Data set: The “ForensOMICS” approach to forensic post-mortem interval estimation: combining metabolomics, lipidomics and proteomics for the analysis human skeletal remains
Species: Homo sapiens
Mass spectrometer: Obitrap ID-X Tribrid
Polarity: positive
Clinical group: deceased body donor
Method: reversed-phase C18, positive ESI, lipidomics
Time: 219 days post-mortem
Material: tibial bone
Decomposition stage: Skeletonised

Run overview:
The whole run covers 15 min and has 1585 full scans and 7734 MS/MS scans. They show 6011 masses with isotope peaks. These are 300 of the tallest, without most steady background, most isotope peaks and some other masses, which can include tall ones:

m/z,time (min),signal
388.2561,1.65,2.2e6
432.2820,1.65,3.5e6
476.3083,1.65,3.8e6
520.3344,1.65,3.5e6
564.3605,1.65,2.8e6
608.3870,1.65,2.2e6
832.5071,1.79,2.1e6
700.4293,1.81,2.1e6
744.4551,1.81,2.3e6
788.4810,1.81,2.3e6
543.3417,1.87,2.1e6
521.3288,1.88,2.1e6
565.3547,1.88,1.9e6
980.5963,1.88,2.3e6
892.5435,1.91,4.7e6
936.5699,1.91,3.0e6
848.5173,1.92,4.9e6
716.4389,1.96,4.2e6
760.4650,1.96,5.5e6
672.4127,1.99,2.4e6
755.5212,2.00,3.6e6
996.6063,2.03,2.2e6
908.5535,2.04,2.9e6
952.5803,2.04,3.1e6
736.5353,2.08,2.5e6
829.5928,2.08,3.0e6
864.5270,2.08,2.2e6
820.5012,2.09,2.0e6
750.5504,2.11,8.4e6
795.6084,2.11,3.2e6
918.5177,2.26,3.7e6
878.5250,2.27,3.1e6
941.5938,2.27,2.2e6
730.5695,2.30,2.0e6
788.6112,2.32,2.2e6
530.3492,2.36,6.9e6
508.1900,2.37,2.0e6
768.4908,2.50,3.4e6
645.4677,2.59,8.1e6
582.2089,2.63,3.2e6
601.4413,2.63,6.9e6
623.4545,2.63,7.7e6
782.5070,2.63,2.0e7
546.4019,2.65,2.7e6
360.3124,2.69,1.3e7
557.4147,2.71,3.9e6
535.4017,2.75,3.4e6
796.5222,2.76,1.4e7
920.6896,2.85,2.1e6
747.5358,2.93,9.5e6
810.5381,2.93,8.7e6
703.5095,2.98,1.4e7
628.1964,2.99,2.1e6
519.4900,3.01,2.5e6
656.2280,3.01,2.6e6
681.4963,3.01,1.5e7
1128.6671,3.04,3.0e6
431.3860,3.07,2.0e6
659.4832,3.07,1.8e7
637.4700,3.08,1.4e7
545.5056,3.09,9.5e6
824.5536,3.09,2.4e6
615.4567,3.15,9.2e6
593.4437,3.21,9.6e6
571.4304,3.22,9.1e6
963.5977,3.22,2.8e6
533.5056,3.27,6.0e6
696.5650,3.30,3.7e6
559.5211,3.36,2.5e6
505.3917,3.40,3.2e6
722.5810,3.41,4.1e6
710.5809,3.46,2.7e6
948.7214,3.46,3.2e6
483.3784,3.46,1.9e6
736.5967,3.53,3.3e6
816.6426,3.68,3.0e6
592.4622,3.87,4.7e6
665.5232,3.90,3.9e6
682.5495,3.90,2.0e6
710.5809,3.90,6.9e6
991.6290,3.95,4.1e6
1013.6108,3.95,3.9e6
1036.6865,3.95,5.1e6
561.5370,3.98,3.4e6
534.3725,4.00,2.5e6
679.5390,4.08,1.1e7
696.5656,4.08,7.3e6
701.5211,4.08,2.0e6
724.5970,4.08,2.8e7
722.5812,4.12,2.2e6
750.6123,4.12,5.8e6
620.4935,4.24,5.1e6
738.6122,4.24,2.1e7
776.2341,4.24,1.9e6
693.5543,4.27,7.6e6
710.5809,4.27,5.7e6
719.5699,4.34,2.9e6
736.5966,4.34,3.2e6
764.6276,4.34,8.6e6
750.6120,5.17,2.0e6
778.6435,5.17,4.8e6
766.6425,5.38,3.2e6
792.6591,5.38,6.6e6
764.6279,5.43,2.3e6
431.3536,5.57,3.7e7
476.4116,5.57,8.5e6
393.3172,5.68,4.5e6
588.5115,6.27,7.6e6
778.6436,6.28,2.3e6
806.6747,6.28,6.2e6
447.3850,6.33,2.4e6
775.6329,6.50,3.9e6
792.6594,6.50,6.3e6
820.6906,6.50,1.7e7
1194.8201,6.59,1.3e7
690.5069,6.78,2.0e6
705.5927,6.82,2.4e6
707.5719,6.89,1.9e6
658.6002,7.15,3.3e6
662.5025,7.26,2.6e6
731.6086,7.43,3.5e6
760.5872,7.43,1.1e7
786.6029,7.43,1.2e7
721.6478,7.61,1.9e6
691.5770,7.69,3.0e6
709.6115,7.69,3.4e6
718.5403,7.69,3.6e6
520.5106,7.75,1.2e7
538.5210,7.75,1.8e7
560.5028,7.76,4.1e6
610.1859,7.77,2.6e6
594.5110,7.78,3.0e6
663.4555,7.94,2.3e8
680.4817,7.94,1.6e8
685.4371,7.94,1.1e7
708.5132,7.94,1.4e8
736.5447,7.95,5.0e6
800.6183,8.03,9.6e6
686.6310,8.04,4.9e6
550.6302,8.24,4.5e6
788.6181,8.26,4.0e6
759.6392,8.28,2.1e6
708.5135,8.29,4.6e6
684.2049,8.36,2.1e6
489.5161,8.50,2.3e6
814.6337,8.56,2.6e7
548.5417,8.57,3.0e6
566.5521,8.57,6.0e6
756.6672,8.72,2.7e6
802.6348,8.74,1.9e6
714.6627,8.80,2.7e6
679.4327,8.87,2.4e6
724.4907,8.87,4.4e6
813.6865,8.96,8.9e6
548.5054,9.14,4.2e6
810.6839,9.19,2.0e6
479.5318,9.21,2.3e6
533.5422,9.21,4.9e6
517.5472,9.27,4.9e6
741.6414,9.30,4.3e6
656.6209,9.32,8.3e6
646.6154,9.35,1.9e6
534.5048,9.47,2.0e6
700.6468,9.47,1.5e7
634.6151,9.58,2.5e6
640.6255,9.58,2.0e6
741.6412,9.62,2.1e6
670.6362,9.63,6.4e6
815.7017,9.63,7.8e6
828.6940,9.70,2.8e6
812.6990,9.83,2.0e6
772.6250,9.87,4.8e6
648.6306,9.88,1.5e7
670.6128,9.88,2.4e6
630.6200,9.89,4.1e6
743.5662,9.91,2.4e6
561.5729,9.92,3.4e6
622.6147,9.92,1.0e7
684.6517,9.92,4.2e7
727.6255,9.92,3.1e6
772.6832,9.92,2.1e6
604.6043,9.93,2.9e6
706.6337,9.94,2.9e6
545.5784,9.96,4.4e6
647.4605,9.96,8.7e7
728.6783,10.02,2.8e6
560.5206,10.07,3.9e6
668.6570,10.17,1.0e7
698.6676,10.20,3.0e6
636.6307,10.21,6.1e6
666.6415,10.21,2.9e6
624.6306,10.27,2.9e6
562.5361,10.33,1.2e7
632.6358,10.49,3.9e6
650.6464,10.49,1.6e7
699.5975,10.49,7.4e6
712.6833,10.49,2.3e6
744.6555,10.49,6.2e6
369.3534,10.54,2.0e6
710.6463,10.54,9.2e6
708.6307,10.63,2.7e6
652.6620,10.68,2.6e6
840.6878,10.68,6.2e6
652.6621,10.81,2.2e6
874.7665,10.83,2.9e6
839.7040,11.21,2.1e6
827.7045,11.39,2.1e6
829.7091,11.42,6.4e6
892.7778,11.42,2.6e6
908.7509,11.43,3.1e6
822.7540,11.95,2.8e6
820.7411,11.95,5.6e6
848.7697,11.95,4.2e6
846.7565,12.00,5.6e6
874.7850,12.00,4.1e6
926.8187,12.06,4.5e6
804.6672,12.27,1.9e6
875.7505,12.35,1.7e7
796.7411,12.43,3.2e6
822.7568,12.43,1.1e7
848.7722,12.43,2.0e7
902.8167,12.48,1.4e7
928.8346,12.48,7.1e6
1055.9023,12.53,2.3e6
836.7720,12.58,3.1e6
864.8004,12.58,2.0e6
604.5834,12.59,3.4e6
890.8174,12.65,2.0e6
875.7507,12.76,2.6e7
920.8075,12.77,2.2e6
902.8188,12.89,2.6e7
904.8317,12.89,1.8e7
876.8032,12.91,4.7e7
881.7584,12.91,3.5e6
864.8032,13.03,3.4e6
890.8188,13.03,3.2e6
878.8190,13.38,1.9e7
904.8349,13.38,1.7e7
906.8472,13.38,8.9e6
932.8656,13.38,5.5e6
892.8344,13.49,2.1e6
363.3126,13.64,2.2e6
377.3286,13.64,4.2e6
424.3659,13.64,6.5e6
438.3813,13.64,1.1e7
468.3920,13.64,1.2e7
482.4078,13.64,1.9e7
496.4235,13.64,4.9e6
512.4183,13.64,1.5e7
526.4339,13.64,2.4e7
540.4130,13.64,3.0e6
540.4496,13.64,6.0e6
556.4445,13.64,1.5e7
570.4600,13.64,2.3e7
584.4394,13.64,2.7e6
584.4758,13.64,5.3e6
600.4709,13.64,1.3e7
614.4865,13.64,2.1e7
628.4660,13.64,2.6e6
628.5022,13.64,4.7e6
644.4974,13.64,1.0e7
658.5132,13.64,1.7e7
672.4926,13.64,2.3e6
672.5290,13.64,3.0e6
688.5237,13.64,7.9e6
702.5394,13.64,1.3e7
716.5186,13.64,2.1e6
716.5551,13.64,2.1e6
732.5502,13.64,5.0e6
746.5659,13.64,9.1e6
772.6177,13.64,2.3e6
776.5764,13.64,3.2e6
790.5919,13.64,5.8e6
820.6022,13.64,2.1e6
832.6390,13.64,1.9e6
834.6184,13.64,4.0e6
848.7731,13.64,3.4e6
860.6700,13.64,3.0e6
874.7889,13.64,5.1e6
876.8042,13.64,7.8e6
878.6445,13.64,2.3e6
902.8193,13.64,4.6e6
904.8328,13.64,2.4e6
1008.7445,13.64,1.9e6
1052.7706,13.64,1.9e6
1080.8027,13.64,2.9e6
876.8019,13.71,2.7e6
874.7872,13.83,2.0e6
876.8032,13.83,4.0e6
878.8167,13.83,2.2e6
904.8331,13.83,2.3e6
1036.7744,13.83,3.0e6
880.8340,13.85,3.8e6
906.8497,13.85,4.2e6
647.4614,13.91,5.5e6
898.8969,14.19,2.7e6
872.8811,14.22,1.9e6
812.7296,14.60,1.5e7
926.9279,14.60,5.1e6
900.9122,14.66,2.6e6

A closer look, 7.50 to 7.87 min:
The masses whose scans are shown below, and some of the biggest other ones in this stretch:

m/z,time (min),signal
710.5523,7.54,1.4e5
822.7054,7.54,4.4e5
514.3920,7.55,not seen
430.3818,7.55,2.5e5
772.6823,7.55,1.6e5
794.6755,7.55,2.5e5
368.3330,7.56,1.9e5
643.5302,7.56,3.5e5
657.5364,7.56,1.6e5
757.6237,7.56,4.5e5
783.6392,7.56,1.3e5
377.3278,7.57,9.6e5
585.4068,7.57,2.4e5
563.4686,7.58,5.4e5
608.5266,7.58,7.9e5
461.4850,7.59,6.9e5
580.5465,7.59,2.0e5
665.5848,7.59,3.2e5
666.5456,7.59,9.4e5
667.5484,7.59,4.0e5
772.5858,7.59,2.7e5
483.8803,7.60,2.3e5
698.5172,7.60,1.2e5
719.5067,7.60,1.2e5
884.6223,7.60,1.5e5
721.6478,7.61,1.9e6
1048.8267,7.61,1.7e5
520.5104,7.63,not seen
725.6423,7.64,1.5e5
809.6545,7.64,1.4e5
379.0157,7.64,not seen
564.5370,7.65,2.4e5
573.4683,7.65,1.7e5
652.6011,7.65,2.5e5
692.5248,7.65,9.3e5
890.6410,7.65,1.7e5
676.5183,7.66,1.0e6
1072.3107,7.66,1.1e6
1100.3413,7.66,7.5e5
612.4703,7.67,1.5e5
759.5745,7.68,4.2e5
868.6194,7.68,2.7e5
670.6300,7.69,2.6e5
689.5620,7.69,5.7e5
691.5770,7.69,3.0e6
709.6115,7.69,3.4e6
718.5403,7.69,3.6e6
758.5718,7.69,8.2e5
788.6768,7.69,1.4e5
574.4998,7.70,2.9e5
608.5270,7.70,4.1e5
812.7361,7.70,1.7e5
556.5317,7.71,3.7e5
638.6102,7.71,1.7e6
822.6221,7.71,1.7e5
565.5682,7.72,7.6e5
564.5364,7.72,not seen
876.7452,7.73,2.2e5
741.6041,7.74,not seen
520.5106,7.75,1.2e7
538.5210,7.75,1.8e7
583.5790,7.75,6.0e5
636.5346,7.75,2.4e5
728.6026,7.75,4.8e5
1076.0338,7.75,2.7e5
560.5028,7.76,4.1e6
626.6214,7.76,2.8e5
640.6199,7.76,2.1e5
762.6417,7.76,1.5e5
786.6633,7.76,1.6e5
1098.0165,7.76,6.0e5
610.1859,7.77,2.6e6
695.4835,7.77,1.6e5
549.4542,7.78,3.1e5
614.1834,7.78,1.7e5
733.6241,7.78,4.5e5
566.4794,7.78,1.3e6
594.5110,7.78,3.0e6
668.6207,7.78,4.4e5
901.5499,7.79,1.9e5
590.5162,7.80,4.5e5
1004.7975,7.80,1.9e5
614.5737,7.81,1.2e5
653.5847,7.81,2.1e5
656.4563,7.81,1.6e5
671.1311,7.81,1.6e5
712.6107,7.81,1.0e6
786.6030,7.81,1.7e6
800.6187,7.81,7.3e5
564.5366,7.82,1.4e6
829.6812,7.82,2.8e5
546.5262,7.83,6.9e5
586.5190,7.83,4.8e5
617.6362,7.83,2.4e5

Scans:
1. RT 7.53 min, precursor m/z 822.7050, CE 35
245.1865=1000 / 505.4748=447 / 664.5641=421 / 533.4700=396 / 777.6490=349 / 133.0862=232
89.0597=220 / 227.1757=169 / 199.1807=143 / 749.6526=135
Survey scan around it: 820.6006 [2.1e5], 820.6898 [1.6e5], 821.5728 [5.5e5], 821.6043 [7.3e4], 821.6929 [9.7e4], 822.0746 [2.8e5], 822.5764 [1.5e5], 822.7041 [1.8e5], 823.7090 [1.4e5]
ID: Fragments with one fitting formula: 89.0597 C4H9O2+. Possible markers: 89.0597 (polyethylene glycol unit). Formula: undetermined. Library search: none. The spectrum may be mixed.

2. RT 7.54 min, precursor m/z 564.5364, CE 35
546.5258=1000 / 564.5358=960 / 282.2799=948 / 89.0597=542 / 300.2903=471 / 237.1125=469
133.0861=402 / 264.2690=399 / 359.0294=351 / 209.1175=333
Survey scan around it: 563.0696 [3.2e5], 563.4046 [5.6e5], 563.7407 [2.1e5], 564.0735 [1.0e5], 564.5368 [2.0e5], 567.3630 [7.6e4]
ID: Fragments are those of a ceramide. Mass fits Cer 18:1;O2/18:1, C36H69NO3, as [M+H]+.

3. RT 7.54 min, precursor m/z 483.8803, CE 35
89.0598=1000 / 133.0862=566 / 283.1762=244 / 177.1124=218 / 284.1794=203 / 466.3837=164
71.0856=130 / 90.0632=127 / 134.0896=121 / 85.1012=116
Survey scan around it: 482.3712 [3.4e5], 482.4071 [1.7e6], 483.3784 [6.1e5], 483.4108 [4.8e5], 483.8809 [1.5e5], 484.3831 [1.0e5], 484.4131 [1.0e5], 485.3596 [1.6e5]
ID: Fragments with one fitting formula: 89.0598 C4H9O2+, 85.1012 C6H13+, 71.0856 C5H11+. Possible markers: 89.0598 (polyethylene glycol unit). Formula: undetermined. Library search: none. The spectrum may be mixed.

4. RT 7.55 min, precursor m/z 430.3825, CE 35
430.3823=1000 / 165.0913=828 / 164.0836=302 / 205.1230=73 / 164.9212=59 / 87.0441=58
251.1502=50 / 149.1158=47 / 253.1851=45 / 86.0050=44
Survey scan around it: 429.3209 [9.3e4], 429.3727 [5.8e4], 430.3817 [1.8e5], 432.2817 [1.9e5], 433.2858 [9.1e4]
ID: Fragments with one fitting formula: 165.0913 C10H13O2+, 87.0441 C4H7O2+. Formula: undetermined. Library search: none.

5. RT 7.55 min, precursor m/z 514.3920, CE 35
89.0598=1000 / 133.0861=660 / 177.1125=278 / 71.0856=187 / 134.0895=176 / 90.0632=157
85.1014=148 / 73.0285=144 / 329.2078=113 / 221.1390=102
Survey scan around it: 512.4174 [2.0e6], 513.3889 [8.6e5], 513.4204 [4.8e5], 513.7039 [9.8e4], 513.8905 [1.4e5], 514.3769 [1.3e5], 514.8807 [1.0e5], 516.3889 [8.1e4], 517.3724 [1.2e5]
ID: Fragments with one fitting formula: 89.0598 C4H9O2+, 85.1014 C6H13+, 73.0285 C3H5O2+, 71.0856 C5H11+. Possible markers: 89.0598 (polyethylene glycol unit). Formula: undetermined. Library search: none.

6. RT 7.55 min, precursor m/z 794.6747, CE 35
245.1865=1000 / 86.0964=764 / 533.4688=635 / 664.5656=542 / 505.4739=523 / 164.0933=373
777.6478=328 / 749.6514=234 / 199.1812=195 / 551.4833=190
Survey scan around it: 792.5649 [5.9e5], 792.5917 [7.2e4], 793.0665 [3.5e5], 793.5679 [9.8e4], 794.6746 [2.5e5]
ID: Precursor loses NH3 to 777.6478, CH3NO to 749.6514. Fragments with one fitting formula: 164.0933 C7H10N5+, 86.0964 C5H12N+. Formula: undetermined. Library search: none.

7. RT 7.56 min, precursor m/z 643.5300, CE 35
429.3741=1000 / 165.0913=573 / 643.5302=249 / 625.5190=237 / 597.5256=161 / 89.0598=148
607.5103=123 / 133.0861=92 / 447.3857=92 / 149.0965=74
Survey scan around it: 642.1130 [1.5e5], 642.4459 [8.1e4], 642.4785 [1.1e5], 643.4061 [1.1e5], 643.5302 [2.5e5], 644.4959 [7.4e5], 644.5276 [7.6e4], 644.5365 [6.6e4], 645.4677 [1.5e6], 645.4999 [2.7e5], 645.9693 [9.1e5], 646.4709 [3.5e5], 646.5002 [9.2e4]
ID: Ion formula C41H71O5+; adduct and structure open.

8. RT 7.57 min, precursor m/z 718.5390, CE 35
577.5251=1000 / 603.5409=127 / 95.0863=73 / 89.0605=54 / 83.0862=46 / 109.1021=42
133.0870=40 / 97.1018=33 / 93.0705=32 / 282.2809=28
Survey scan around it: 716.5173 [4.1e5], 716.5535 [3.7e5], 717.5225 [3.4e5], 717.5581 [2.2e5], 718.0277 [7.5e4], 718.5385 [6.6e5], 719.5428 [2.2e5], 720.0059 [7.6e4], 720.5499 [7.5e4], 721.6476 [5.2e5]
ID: Ion formula C39H77NO8P+; adduct and structure open. A better scan would help confirm this.

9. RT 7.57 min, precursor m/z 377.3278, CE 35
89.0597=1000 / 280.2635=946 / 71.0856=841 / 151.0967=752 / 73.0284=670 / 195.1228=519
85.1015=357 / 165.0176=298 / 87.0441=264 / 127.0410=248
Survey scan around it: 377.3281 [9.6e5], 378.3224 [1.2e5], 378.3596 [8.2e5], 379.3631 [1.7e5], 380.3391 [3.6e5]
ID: Fragments with one fitting formula: 151.0967 C6H15O4+, 89.0597 C4H9O2+, 85.1015 C6H13+, 73.0284 C3H5O2+, 71.0856 C5H11+. Possible markers: 89.0597 (polyethylene glycol unit). Formula: undetermined. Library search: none.

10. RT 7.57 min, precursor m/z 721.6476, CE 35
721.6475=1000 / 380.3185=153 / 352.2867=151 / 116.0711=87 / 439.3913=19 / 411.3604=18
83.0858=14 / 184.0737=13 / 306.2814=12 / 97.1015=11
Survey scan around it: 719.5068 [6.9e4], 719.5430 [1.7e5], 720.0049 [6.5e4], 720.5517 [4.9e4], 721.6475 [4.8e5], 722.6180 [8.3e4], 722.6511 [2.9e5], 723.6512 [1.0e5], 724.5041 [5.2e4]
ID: Fragments with one fitting formula: 116.0711 C5H10NO2+, 97.1015 C7H13+, 83.0858 C6H11+. Formula candidates: C44H85N2O5+ 0.65. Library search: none.

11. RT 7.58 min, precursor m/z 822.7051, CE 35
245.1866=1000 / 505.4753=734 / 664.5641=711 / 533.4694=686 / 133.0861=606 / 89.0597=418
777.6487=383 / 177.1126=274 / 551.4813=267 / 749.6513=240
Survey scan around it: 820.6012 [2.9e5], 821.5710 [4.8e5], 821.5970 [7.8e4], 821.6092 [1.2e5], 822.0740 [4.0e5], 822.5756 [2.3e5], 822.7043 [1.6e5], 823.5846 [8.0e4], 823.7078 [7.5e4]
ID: Fragments with one fitting formula: 89.0597 C4H9O2+. Possible markers: 89.0597 (polyethylene glycol unit). Formula: undetermined. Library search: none. The spectrum may be mixed.

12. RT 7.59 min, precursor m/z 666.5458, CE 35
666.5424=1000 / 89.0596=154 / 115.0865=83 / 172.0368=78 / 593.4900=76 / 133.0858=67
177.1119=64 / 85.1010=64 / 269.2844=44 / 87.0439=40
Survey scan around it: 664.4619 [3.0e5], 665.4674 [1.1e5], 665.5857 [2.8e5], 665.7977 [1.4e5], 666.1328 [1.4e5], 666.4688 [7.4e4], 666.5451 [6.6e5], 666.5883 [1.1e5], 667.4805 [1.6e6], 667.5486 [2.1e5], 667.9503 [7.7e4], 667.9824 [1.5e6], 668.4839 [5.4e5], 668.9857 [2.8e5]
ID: Fragments with one fitting formula: 115.0865 C5H11N2O+, 89.0596 C4H9O2+, 87.0439 C4H7O2+, 85.1010 C6H13+. Possible markers: 89.0596 (polyethylene glycol unit). Formula: undetermined. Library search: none.

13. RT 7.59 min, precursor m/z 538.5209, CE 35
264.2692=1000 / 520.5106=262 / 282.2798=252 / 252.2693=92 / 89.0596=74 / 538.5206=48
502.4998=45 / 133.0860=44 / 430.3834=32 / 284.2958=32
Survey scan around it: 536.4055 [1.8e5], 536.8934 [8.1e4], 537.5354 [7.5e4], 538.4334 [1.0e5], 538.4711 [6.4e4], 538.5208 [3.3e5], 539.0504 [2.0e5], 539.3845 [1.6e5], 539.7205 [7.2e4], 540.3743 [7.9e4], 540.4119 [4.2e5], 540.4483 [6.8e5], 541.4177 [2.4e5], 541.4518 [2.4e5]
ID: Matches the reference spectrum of Cer 18:1;O2/16:0: C34H67NO3, ion [M+H]+. Double-bond positions are not determined.

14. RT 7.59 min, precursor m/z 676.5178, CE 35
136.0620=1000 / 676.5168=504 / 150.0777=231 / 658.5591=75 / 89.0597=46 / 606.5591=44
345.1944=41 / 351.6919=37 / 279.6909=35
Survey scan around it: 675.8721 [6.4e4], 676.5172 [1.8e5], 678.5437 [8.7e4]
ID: Fragments with one fitting formula: 150.0777 C6H8N5+, 136.0620 C5H6N5+. Possible markers: 136.0620 (protonated adenine). Formula: undetermined. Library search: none.

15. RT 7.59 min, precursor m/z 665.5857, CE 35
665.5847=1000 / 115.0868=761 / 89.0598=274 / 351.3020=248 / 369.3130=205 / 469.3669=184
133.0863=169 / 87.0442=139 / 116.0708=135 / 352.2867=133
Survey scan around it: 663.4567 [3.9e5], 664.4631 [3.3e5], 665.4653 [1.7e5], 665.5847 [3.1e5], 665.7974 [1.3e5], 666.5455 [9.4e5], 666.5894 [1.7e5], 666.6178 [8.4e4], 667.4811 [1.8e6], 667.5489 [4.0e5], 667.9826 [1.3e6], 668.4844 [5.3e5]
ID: Best ion formula, uncertain: C40H77N2O5+. This spectrum alone may not be enough to confirm it.
Possible structures for C40H76N2O5 [M+H]+ (probability):
  CCCCCCCCCCCCCC(CC(=O)NC(CCCN)C(=O)O)OC(=O)CCCCCCCCCC1CC1CCCCCC: 0.12
  CCCCCCCCCC=CCCCCCCCC(=O)OC(CCCCCCCC)CCCCCCC(=O)NC(CCCN)C(=O)O: 0.06
  not listed: 0.82

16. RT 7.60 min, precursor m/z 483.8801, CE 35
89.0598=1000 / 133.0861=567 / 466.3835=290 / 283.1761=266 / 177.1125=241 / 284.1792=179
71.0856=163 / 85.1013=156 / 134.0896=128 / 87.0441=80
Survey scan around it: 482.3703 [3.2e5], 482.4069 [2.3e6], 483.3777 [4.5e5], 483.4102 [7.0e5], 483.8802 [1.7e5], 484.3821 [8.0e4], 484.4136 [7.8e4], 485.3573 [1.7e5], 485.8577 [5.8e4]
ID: Fragments with one fitting formula: 89.0598 C4H9O2+, 87.0441 C4H7O2+, 85.1013 C6H13+, 71.0856 C5H11+. Possible markers: 89.0598 (polyethylene glycol unit). Formula: undetermined. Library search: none. The spectrum may be mixed.

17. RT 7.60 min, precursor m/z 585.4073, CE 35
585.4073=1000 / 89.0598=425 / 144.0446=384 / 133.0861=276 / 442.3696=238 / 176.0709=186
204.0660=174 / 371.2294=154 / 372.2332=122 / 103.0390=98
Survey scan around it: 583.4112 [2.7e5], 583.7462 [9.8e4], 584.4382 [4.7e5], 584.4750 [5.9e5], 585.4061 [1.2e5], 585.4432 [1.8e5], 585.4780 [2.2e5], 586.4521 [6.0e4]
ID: Fragments with one fitting formula: 103.0390 C4H7O3+, 89.0598 C4H9O2+. Possible markers: 89.0598 (polyethylene glycol unit). Formula: undetermined. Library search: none. The spectrum may be mixed.

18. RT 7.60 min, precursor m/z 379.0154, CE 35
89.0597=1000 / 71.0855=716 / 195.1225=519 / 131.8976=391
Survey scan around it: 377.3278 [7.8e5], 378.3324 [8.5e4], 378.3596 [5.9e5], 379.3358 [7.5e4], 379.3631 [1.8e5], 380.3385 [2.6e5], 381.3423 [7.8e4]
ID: Reads as inorganic or metal-containing ion. A better scan would help confirm this.

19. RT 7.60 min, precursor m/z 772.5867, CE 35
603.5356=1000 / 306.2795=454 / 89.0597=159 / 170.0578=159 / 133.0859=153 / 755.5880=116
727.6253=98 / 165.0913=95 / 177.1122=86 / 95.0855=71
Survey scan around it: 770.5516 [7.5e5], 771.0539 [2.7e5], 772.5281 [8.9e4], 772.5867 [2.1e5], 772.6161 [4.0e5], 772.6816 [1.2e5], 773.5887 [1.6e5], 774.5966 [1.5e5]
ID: Tentatively PE-NMe2(20:1(11Z)/16:1(9Z)), CCCCCCC=CCCCCCCCC(=O)OC(COC(=O)CCCCCCCCCC=CCCCCCCCC)COP(=O)(O)OCCN(C)C or a related isomer (C43H82NO8P, [M+H]+). Class: Glycerophospholipids. The spectrum may be mixed.

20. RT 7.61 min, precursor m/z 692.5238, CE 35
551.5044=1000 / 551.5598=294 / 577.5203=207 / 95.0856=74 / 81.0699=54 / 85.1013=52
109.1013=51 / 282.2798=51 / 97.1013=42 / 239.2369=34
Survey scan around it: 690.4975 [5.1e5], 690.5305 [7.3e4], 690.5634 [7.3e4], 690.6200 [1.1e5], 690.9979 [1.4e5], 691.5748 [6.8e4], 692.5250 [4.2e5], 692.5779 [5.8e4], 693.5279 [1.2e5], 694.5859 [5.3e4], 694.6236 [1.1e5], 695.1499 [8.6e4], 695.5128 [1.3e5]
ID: [M+H]+ of PE 32:0, C37H74NO8P (rule-based lipid annotation). Only the total of carbons and double bonds is known.

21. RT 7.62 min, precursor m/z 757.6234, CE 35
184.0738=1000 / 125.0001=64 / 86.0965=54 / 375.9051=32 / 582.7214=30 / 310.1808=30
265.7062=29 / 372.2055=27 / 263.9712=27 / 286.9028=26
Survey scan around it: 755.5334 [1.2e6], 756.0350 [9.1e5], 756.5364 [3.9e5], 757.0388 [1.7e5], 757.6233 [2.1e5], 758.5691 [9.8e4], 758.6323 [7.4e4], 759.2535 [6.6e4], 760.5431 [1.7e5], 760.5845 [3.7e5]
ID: Lipid: SM 38:2;O2 (C43H85N2O6P, [M+H]+).

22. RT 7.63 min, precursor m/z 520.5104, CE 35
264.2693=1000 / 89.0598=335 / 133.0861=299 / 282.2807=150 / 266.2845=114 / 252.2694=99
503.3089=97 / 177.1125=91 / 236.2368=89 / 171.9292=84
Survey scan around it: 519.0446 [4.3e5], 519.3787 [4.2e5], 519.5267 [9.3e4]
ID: Ion formula C34H66NO2+; adduct and structure open.

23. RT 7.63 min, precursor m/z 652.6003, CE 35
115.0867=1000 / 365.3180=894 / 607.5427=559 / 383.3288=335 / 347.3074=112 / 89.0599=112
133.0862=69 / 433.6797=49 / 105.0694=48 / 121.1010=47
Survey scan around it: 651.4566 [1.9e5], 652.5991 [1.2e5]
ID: Precursor loses C2H7N to 607.5427. Fragments with one fitting formula: 115.0867 C5H11N2O+, 89.0599 C4H9O2+. Formula: undetermined. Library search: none.

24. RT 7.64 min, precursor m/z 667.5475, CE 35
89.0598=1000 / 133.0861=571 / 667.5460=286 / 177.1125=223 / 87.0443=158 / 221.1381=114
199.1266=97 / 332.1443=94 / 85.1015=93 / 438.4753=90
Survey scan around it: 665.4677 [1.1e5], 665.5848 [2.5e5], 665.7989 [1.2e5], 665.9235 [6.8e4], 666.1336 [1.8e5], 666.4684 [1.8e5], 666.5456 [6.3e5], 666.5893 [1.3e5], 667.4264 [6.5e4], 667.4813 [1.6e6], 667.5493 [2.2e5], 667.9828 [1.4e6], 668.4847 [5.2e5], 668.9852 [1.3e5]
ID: Fragments with one fitting formula: 89.0598 C4H9O2+, 87.0443 C4H7O2+, 85.1015 C6H13+. Possible markers: 89.0598 (polyethylene glycol unit). Formula candidates: C35H75N2O9+ 0.08. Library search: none. The spectrum may be mixed.

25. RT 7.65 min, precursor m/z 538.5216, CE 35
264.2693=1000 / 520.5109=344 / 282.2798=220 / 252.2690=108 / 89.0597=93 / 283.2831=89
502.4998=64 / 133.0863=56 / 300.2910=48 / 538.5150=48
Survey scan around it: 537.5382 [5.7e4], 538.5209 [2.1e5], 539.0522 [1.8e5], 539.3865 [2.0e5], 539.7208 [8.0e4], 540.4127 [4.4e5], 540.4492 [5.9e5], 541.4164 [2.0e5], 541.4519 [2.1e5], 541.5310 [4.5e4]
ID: Cer 18:1;O2/16:0, C34H67NO3, [M+H]+; ceramide by its class-specific fragments. Double-bond positions are not determined.

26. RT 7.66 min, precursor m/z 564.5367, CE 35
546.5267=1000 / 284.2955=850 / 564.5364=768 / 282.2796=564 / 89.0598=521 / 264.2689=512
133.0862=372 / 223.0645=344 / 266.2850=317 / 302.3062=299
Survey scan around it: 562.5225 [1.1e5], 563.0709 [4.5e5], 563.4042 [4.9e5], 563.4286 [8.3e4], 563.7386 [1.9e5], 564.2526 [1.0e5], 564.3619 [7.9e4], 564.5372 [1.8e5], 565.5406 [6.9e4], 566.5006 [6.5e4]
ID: The fragments point to ceramide: Cer 18:1;O2/18:1, C36H69NO3, [M+H]+.

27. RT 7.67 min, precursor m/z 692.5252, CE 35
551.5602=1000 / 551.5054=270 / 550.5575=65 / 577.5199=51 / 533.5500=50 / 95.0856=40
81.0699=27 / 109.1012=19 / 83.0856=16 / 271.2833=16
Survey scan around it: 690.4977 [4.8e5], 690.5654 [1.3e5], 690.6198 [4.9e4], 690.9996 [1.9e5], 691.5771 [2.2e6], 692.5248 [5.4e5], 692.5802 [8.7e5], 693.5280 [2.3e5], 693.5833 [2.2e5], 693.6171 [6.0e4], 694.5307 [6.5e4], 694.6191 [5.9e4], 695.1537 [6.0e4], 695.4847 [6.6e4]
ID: Ion formula C37H75NO8P+; adduct and structure open. The spectrum may be mixed.

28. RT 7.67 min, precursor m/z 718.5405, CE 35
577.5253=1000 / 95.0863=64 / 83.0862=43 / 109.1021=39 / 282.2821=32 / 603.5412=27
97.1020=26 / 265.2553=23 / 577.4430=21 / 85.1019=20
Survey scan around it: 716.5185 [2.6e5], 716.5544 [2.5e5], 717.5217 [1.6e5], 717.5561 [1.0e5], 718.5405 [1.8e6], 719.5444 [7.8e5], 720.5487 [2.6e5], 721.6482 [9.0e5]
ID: Ion formula C39H77NO8P+; adduct and structure open. A better scan would help confirm this.

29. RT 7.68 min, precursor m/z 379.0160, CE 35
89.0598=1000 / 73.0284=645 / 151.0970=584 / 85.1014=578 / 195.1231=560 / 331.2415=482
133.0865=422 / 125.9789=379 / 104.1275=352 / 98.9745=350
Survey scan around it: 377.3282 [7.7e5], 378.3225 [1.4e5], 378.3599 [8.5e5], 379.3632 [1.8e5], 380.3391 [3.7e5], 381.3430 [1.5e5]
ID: Reads as inorganic or metal-containing ion. A better scan would help confirm this.

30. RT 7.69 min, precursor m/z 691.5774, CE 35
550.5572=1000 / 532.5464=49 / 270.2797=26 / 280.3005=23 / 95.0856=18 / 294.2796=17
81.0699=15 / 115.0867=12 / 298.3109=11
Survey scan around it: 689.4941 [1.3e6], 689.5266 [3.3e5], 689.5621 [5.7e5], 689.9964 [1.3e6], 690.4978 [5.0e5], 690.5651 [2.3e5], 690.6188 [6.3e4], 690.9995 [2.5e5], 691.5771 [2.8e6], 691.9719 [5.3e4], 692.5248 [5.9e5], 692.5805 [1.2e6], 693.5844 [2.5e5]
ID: Precursor loses C2H8NO4P to 550.5572. A weak lead: PE-Cer 36:0;O2, C38H79N2O6P, [M+H]+.

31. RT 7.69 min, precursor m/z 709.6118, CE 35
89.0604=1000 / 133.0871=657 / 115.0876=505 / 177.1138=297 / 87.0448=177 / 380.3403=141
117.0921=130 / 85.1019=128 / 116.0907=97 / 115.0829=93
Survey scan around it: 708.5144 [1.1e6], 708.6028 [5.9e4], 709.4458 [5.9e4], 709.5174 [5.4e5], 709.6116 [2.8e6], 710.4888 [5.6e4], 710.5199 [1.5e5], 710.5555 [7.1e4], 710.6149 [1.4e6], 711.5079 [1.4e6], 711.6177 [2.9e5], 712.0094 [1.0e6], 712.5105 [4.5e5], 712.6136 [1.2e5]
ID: Formula: undetermined. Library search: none.

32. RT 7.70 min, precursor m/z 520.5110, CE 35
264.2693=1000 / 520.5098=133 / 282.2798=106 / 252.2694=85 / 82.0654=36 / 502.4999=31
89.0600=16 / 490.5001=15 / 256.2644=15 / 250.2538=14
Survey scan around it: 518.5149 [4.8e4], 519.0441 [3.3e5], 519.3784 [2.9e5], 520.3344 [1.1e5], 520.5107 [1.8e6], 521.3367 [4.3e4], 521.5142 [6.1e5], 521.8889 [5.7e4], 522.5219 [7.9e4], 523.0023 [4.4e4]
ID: Comes out with scan 13, and the two masses fit one molecule, C34H67NO3, as [M+H]+ there and [M+H-H2O]+ here. So this ion is probably C34H66NO2+.

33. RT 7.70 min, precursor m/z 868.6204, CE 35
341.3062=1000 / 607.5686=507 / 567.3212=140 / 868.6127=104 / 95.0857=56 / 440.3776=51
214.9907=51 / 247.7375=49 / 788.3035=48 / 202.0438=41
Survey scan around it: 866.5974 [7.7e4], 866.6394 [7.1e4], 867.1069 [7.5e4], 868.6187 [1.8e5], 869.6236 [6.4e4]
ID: Best ion formula, uncertain: C45H90NO12S+.

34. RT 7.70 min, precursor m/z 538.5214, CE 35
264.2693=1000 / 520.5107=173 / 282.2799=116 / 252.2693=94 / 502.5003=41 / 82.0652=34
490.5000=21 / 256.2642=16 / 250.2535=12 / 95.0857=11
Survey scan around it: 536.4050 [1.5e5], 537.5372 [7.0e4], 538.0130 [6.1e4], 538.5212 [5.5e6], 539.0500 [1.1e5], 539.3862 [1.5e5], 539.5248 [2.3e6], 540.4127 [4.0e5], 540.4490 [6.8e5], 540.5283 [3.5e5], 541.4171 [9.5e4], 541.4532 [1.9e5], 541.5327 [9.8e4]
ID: Level 3: Cer 18:1;O2/16:0 | C34H67NO3 | [M+H]+. Double-bond positions are not determined.

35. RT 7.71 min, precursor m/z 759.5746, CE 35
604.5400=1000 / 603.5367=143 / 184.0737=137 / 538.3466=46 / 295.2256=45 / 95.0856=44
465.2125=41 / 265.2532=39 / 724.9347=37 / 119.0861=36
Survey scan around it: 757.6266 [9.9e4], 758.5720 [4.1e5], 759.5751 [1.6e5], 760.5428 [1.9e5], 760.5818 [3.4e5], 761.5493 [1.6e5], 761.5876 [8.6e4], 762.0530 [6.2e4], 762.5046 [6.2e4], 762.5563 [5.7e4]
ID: Ion formula C42H81NO8P+; adduct and structure open. The selected precursor is its M+1 isotope peak.

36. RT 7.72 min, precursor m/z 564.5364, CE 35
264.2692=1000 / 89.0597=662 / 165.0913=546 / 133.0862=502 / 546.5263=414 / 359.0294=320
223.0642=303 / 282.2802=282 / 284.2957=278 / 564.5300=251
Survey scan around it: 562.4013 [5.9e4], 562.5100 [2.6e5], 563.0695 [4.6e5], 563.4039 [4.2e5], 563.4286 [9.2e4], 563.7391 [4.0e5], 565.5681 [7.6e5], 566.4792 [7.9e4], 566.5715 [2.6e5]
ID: Lipid: Cer 18:1;O2/18:1 (C36H69NO3, [M+H]+).

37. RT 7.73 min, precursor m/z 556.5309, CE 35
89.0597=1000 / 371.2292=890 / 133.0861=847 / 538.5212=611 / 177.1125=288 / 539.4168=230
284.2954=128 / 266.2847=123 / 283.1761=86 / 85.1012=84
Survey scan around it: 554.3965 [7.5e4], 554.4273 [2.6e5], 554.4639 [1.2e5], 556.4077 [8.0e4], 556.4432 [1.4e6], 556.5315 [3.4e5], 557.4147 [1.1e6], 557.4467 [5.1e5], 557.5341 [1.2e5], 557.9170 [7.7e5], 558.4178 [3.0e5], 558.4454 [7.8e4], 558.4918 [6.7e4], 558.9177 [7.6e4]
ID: Likely formula C34H69NO4 ([M+H]+, ion C34H70NO4+).

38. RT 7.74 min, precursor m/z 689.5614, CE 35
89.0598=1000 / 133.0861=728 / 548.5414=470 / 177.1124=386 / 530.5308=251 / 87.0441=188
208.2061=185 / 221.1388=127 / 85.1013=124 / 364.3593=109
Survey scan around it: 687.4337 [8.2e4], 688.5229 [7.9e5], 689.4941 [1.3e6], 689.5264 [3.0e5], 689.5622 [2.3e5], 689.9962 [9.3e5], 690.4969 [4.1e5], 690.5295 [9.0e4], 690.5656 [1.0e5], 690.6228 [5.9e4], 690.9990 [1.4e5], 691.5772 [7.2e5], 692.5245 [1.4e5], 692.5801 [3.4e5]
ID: Likely formula C38H77N2O6P ([M+H]+, ion C38H78N2O6P+). Class: Organic phosphoric acids and derivatives.

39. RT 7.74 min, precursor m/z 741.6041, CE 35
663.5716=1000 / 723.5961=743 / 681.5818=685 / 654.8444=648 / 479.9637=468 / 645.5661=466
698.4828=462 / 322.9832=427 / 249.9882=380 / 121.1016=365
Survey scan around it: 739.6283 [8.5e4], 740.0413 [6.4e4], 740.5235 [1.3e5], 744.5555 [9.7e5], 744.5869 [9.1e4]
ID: Precursor loses C2H4O2 to 681.5818. Ion formula C47H81O6+; adduct and structure open.

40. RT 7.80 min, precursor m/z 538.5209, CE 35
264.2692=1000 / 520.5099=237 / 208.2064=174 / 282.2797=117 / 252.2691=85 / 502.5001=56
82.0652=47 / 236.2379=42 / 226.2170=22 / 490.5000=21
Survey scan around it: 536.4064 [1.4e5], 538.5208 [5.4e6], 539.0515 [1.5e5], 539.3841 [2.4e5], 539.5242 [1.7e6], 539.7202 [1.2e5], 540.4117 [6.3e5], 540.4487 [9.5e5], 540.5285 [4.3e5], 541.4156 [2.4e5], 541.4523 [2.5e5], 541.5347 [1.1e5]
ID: The fragments point to ceramide: Cer 18:1;O2/16:0, C34H67NO3, [M+H]+.

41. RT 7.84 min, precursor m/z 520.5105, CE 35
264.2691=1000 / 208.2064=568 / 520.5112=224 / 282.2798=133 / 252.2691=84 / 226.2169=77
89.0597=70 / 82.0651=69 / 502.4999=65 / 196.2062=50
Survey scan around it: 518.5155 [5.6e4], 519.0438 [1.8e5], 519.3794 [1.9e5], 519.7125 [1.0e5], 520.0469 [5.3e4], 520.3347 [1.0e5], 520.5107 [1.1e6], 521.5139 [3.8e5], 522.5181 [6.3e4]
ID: This mass peaks at the same time as that of scan 13, and together they fit one molecule, C34H67NO3, as [M+H]+ there and [M+H-H2O]+ here. So this ion is probably C34H66NO2+.

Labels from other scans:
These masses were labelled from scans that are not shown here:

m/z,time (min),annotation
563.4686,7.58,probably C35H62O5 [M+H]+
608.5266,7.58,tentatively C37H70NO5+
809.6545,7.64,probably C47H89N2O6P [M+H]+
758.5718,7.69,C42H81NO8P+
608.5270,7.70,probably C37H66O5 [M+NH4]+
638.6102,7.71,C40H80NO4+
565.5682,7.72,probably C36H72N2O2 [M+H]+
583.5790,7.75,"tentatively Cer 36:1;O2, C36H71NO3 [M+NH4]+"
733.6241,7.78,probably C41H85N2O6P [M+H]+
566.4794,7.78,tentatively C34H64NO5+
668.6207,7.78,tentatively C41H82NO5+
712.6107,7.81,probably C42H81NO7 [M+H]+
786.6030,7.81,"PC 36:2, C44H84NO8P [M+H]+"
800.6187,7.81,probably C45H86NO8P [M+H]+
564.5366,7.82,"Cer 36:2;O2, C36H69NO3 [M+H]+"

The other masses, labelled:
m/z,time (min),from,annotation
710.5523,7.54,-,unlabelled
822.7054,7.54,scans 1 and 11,unlabelled
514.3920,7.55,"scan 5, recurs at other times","unlabelled (perhaps background, or a peak's tail)"
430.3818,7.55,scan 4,unlabelled
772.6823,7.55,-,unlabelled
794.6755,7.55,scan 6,unlabelled
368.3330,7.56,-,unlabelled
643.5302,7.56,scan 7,C41H71O5+
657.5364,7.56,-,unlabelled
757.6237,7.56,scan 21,"SM 38:2;O2, C43H85N2O6P [M+H]+"
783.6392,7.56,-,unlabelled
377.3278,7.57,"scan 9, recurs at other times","unlabelled (perhaps background, or a peak's tail)"
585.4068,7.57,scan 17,unlabelled
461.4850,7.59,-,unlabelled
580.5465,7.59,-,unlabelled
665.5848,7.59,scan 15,tentatively C40H77N2O5+
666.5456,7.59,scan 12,unlabelled
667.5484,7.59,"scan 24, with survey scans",probably an isotope peak of 666.5456
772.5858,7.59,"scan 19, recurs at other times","tentatively PE-NMe2(20:1(11Z)/16:1(9Z)) or an isomer, C43H82NO8P [M+H]+ (the spectrum may be mixed) (perhaps background, or a peak's tail)"
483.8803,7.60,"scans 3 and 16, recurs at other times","unlabelled (perhaps background, or a peak's tail)"
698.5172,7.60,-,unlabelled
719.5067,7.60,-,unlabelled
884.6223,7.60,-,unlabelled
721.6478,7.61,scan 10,unlabelled
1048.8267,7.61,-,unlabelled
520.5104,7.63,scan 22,"C34H66NO2+ (not in the survey scan, so doubtful)"
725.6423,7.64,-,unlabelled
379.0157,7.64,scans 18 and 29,"probably an inorganic or metal-containing ion (not in the survey scan, so doubtful)"
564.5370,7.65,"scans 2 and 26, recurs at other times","Cer 18:1;O2/18:1, C36H69NO3 [M+H]+ (perhaps background, or a peak's tail)"
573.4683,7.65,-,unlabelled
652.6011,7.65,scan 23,unlabelled
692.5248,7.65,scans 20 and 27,"PE 32:0, C37H74NO8P [M+H]+"
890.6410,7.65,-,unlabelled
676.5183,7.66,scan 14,unlabelled
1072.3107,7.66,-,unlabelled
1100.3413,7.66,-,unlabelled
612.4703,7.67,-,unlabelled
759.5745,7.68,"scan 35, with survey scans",probably an isotope peak of 758.5718
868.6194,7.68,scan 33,tentatively C45H90NO12S+
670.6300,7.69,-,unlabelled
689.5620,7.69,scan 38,probably C38H77N2O6P [M+H]+
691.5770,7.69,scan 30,"tentatively PE-Cer 36:0;O2, C38H79N2O6P [M+H]+"
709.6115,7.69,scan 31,unlabelled
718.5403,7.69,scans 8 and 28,probably C39H77NO8P+
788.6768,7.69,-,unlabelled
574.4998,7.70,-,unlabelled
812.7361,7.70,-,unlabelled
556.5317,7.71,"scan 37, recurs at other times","probably C34H69NO4 [M+H]+ (perhaps background, or a peak's tail)"
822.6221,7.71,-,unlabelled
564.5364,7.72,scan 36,"Cer 18:1;O2/18:1, C36H69NO3 [M+H]+ (not in the survey scan, so doubtful)"
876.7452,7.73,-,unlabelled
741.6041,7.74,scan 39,"probably C47H81O6+ (not in the survey scan, so doubtful)"
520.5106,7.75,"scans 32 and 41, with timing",probably [M+H-H2O]+ of the molecule that gives 538.5210 (putatively Cer 18:1;O2/16:0)
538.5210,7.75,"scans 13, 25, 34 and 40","putatively Cer 18:1;O2/16:0, C34H67NO3 [M+H]+"
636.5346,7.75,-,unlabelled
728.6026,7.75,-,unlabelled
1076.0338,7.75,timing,probably [2M+H]+ of the molecule that gives 538.5210 (putatively Cer 18:1;O2/16:0)
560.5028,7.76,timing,probably [M+Na]+ of the molecule that gives 538.5210 (putatively Cer 18:1;O2/16:0)
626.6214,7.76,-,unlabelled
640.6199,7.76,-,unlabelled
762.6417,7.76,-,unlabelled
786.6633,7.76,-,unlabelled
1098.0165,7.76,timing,probably [2M+Na]+ of the molecule that gives 538.5210 (putatively Cer 18:1;O2/16:0)
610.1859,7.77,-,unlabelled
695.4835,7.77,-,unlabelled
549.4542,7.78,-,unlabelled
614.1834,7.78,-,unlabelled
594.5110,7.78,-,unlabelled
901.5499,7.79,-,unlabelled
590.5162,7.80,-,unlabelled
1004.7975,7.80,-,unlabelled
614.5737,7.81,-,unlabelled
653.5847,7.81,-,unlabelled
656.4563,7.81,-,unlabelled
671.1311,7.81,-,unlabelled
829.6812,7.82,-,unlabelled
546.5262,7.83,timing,probably [M+H-H2O]+ of the molecule that gives 564.5366 (Cer 36:2;O2)
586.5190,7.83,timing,probably [M+Na]+ of the molecule that gives 564.5366 (Cer 36:2;O2)
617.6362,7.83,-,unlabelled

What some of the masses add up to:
- At 7.75 min, 5 masses probably come from one molecule, putatively Cer 18:1;O2/16:0 (C34H67NO3): 538.5210 [M+H]+, 560.5028 [M+Na]+, 520.5106 [M+H-H2O]+, 1076.0338 [2M+H]+ and 1098.0165 [2M+Na]+.
- At 7.82 min, 3 masses probably come from one molecule, Cer 36:2;O2 (C36H69NO3): 564.5366 [M+H]+, 586.5190 [M+Na]+ and 546.5262 [M+H-H2O]+.